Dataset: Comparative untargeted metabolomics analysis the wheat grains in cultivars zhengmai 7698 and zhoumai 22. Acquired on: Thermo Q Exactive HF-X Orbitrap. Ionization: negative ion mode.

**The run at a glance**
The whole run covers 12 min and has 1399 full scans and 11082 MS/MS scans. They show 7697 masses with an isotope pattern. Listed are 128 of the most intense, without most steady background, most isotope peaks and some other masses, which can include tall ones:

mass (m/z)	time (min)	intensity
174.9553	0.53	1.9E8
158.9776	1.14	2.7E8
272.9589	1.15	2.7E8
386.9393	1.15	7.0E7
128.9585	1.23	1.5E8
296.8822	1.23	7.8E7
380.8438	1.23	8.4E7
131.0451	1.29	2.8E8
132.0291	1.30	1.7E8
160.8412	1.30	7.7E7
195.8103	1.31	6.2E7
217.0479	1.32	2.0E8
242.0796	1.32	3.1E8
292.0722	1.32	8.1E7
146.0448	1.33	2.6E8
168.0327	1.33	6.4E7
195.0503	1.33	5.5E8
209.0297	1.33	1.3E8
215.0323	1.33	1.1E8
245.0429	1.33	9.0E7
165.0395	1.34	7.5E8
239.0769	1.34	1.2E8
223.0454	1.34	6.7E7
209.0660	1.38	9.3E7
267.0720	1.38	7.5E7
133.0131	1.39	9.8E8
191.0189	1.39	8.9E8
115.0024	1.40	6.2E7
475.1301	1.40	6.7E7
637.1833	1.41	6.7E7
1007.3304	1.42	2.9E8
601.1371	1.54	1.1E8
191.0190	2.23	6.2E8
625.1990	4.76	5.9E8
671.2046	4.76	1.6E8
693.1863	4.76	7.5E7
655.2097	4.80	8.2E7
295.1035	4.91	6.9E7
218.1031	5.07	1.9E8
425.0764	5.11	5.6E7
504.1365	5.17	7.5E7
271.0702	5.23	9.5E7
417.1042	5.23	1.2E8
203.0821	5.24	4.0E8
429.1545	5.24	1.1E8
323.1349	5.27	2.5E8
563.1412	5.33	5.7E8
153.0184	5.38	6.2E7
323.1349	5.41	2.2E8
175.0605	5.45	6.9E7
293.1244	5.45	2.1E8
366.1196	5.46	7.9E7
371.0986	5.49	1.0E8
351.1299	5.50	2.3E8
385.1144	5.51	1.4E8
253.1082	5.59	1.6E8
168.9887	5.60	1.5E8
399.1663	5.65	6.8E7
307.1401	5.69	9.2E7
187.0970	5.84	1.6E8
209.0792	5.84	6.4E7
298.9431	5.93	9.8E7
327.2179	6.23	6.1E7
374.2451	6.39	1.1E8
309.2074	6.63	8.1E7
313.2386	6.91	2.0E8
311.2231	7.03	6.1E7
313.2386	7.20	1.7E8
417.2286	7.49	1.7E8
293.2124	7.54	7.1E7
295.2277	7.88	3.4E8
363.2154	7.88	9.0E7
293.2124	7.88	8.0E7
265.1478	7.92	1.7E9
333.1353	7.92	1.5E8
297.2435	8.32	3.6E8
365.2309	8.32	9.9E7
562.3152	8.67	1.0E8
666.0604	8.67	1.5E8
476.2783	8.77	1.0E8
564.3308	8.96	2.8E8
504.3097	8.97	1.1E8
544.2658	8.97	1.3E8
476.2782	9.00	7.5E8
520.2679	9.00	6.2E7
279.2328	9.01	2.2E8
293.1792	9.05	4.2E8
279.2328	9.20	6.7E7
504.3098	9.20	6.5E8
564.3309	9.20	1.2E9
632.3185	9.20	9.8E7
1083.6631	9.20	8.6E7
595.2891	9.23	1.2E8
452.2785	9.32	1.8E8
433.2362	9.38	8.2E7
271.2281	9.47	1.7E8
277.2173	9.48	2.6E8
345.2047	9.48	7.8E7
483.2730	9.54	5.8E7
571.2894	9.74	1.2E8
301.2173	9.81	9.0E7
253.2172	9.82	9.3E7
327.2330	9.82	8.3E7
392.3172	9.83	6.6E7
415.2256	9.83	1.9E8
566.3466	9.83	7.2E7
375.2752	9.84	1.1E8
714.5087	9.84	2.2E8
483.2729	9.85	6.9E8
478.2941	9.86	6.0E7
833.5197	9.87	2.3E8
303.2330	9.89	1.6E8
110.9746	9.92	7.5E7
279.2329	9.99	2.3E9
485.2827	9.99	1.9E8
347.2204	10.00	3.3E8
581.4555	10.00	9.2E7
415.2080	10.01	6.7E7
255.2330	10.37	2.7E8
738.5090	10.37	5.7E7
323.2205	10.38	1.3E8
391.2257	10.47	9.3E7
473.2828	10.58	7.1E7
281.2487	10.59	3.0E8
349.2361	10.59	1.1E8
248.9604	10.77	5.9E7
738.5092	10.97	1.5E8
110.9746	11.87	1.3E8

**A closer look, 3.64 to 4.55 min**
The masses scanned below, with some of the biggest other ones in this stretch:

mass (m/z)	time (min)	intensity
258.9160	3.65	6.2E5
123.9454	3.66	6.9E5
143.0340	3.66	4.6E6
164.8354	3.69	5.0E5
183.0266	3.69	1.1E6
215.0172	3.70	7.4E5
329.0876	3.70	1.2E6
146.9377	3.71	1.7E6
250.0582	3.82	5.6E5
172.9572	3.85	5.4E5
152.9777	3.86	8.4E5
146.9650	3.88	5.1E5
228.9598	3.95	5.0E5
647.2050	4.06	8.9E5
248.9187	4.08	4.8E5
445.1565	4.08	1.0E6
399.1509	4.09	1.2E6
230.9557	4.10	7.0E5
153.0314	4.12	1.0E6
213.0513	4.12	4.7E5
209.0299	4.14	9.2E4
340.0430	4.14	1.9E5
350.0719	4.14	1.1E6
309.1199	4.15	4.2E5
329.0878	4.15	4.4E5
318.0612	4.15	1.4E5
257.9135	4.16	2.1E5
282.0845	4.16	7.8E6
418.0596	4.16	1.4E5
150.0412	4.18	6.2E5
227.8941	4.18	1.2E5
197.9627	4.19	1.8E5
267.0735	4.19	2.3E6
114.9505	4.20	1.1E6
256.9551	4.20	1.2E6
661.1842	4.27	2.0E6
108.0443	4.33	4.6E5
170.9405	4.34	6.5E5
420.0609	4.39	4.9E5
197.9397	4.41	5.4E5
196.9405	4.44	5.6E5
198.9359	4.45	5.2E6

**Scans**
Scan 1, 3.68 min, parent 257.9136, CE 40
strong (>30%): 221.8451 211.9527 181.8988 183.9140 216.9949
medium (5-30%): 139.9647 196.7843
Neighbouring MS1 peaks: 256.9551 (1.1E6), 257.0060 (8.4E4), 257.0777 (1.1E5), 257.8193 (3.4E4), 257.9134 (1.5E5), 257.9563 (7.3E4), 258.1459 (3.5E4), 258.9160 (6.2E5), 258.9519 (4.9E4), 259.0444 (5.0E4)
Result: Likely inorganic or metal-containing ion. (p = 0.80) The spectrum may be mixed.

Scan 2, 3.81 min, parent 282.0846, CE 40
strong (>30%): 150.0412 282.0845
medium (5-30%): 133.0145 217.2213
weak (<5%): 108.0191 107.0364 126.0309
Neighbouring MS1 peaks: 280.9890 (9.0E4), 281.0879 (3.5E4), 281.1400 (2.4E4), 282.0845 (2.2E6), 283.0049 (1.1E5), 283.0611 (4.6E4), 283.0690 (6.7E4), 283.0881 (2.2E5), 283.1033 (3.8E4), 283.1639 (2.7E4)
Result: Putatively Guanosine (C10H13N5O5, [M-H]-): C1(CO)OC(n2cnc3c(O)nc(=N)[nH]c32)C(O)C1O. Compound class: Purine nucleosides.
Annotated peaks:
107.0364 C4H3N4-
108.0191 C4H2N3O-
126.0309 C4H4N3O2-
150.0412 C5H4N5O-
282.0845 precursor

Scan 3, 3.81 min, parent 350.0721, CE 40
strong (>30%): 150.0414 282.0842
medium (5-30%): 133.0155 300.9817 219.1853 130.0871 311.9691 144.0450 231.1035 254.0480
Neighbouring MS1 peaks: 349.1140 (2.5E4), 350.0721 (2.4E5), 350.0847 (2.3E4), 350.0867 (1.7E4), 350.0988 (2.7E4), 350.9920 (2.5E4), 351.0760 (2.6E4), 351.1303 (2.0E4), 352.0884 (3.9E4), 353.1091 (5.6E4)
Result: Appears at about the same time as scan 2, and the two masses fit one molecule, C10H13N5O5, as [M-H]- there and [M-H+HCOONa]- here. That would make the ion C11H13N5NaO7-.
Annotated peaks:
144.0450 C9H6NO-
150.0414 C5H4N5O-

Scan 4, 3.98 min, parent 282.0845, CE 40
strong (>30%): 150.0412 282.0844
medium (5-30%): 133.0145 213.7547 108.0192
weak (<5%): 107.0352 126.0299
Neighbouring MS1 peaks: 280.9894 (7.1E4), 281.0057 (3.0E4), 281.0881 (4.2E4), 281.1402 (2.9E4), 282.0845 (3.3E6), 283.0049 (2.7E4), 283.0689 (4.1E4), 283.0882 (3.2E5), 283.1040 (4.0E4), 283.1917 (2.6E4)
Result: Level 2: Guanosine | C10H13N5O5 | [M-H]- | N=c1nc(O)c2ncn(C3OC(CO)C(O)C3O)c2[nH]1. Compound class: Nucleosides, nucleotides, and analogues > Purine nucleosides.
Annotated peaks:
108.0192 C4H2N3O-
126.0299 C4H4N3O2-
150.0412 C5H4N5O-
282.0844 precursor

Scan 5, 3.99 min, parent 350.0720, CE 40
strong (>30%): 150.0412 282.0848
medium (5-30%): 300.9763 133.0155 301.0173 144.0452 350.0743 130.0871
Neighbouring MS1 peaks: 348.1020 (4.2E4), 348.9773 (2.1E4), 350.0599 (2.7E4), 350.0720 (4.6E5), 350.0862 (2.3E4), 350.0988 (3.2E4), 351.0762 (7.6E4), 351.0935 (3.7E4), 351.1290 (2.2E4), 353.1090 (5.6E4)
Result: Comes out with scan 2, and the two masses fit one molecule, C10H13N5O5, as [M-H]- there and [M-H+HCOONa]- here. Tentatively Guanosine, Nc1nc2c(ncn2C2OC(CO)C(O)C2O)c(=O)[nH]1 (C10H13N5O5, [M-H+HCOONa]-). (p = 0.57). Class: Purine nucleosides. This ion alone may not settle the call.
Annotated peaks:
144.0452 C9H6NO-
150.0412 C5H4N5O-

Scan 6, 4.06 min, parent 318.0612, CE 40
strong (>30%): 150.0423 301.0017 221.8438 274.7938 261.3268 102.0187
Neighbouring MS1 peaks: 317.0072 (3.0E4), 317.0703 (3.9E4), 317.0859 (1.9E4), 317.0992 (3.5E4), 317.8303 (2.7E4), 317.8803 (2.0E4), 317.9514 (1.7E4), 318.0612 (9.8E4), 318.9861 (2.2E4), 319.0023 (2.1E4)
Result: This mass peaks at the same time as that of scan 2, and the two masses fit one molecule, C10H13N5O5, as [M-H]- there and [M+Cl]- here. That would make the ion C10H13ClN5O5-.

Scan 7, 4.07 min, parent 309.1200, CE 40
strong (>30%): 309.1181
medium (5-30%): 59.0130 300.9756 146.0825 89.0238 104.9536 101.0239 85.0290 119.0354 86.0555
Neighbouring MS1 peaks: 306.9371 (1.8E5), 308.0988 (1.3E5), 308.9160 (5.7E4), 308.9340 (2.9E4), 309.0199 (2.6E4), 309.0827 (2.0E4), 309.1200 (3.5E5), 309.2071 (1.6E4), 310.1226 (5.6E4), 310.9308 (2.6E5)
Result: Tentative composition C12H21O9-. A better scan would help confirm this.

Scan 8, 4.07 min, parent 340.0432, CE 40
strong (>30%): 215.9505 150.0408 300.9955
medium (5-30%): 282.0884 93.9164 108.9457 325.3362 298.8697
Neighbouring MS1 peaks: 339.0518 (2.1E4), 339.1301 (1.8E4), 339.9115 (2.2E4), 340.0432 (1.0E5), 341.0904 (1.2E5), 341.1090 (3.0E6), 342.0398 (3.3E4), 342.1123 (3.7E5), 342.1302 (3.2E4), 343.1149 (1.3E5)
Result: Tentative composition C10H12ClN5NaO5-. This ion alone may not settle the call. Some main peaks are unassigned, so the spectrum may be mixed.

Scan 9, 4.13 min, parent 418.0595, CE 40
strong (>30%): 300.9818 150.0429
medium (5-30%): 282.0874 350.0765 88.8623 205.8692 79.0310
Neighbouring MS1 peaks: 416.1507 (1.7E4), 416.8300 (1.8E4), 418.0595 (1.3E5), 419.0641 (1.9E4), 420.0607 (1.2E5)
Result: Unassigned.

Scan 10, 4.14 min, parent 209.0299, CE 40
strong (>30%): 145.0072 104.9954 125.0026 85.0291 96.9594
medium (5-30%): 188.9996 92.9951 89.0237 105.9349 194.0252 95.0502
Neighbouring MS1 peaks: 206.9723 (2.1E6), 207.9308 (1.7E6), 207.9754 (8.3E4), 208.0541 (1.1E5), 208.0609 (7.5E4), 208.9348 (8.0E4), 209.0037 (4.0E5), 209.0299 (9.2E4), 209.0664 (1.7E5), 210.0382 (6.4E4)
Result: No confident match or formula. The spectrum may be mixed.

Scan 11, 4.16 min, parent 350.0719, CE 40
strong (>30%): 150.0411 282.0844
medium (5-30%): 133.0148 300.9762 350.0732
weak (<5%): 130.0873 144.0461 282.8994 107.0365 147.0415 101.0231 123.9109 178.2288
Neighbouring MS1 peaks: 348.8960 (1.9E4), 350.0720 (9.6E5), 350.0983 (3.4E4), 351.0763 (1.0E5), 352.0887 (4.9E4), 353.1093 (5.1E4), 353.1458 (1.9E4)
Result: This mass peaks at the same time as that of scan 2, and the two masses fit one molecule, C10H13N5O5, as [M-H]- there and [M-H+HCOONa]- here. So this ion is probably C11H13N5NaO7-.
Annotated peaks:
150.0411 C5H4N5O-
350.0732 precursor

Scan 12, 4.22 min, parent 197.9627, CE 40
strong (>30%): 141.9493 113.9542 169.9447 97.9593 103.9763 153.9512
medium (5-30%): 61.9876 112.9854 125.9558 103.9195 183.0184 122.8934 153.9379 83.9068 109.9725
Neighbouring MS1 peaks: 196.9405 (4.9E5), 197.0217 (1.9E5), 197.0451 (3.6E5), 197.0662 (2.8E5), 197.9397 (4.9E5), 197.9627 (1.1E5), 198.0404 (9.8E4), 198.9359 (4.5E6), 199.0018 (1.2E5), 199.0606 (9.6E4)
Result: Likely inorganic or metal-containing ion. (p = 0.80) The spectrum may be mixed.

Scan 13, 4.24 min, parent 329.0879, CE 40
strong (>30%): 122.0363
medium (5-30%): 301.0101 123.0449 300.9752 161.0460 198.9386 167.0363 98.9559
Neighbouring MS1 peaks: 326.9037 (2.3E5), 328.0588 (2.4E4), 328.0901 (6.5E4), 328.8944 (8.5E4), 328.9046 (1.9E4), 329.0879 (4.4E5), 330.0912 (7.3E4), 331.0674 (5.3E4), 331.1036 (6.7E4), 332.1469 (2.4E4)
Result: Ion C14H17O9-, likely [M-H]- of C14H18O9; structure open. (p = 0.88). Class: Organooxygen compounds.
Annotated peaks:
122.0363 C7H6O2-•
123.0449 C7H7O2-

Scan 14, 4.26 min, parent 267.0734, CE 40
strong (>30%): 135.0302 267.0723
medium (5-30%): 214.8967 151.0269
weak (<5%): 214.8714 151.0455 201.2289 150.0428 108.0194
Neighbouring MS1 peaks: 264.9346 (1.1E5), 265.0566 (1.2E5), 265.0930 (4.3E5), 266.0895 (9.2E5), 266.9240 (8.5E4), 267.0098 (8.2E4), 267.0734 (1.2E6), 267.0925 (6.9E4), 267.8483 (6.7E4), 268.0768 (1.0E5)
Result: The ion is C10H11N4O5-. (p = 1.00).
Annotated peaks:
135.0302 C5H3N4O-
267.0723 precursor

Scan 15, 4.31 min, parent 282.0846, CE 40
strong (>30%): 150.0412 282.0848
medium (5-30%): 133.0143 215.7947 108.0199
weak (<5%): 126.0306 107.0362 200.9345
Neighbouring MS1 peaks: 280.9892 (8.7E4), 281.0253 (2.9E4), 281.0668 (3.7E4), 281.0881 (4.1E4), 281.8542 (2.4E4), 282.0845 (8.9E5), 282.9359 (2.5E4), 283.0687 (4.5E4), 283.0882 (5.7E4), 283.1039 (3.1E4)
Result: Neutral formula C10H13N5O5 ([M-H]-); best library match Guanosine, SMILES N=c1nc(O)c2ncn(C3OC(CO)C(O)C3O)c2[nH]1. Class: Nucleosides, nucleotides, and analogues / Purine nucleosides.
Annotated peaks:
107.0362 C4H3N4-
108.0199 C4H2N3O-
126.0306 C4H4N3O2-
150.0412 C5H4N5O-
282.0848 precursor

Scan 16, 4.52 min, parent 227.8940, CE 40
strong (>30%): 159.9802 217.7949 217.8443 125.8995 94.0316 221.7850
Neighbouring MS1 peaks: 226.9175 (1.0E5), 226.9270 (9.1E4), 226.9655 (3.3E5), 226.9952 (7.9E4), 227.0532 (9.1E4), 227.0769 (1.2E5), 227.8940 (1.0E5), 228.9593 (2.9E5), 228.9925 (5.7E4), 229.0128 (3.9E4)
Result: Likely inorganic or metal-containing ion. (p = 0.65)

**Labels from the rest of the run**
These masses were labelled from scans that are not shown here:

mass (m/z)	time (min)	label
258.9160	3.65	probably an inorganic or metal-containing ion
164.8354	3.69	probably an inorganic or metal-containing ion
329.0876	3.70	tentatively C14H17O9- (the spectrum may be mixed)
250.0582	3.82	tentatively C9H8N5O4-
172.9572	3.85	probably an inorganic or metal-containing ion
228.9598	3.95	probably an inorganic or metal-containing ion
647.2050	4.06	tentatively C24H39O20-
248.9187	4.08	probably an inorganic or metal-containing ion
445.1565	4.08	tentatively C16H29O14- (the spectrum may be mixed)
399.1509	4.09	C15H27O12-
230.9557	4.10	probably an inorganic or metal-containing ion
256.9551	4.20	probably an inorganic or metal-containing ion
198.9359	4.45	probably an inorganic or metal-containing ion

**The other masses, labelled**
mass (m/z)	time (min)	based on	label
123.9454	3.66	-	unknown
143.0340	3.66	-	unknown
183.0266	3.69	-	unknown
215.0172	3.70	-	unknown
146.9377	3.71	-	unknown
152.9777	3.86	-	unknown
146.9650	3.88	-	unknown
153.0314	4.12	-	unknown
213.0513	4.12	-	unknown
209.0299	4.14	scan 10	unknown
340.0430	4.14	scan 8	tentatively C10H12ClN5NaO5- (the spectrum may be mixed)
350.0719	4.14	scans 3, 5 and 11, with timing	probably [M-H+HCOONa]- of the molecule that gives 282.0845 (putatively Guanosine)
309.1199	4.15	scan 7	tentatively C12H21O9-
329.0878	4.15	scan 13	probably C14H18O9 [M-H]-
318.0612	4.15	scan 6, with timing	probably [M+Cl]- of the molecule that gives 282.0845 (putatively Guanosine)
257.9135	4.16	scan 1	probably an inorganic or metal-containing ion
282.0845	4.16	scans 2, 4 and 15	putatively Guanosine, C10H13N5O5 [M-H]-
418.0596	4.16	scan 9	unknown
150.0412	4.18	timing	probably an in-source fragment of the molecule that gives 282.0845 (putatively Guanosine)
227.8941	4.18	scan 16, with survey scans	probably an isotope peak of 225.8971
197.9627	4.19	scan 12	probably an inorganic or metal-containing ion
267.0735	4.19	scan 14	C10H11N4O5-
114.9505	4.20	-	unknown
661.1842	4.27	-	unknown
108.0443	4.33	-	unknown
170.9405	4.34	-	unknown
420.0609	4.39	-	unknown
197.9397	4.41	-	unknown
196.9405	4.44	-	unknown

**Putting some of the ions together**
- At 4.16 min, 4 masses probably come from one molecule, putatively Guanosine (C10H13N5O5): 282.0845 [M-H]-, 318.0612 [M+Cl]-, 350.0719 [M-H+HCOONa]- and 150.0412 fragment.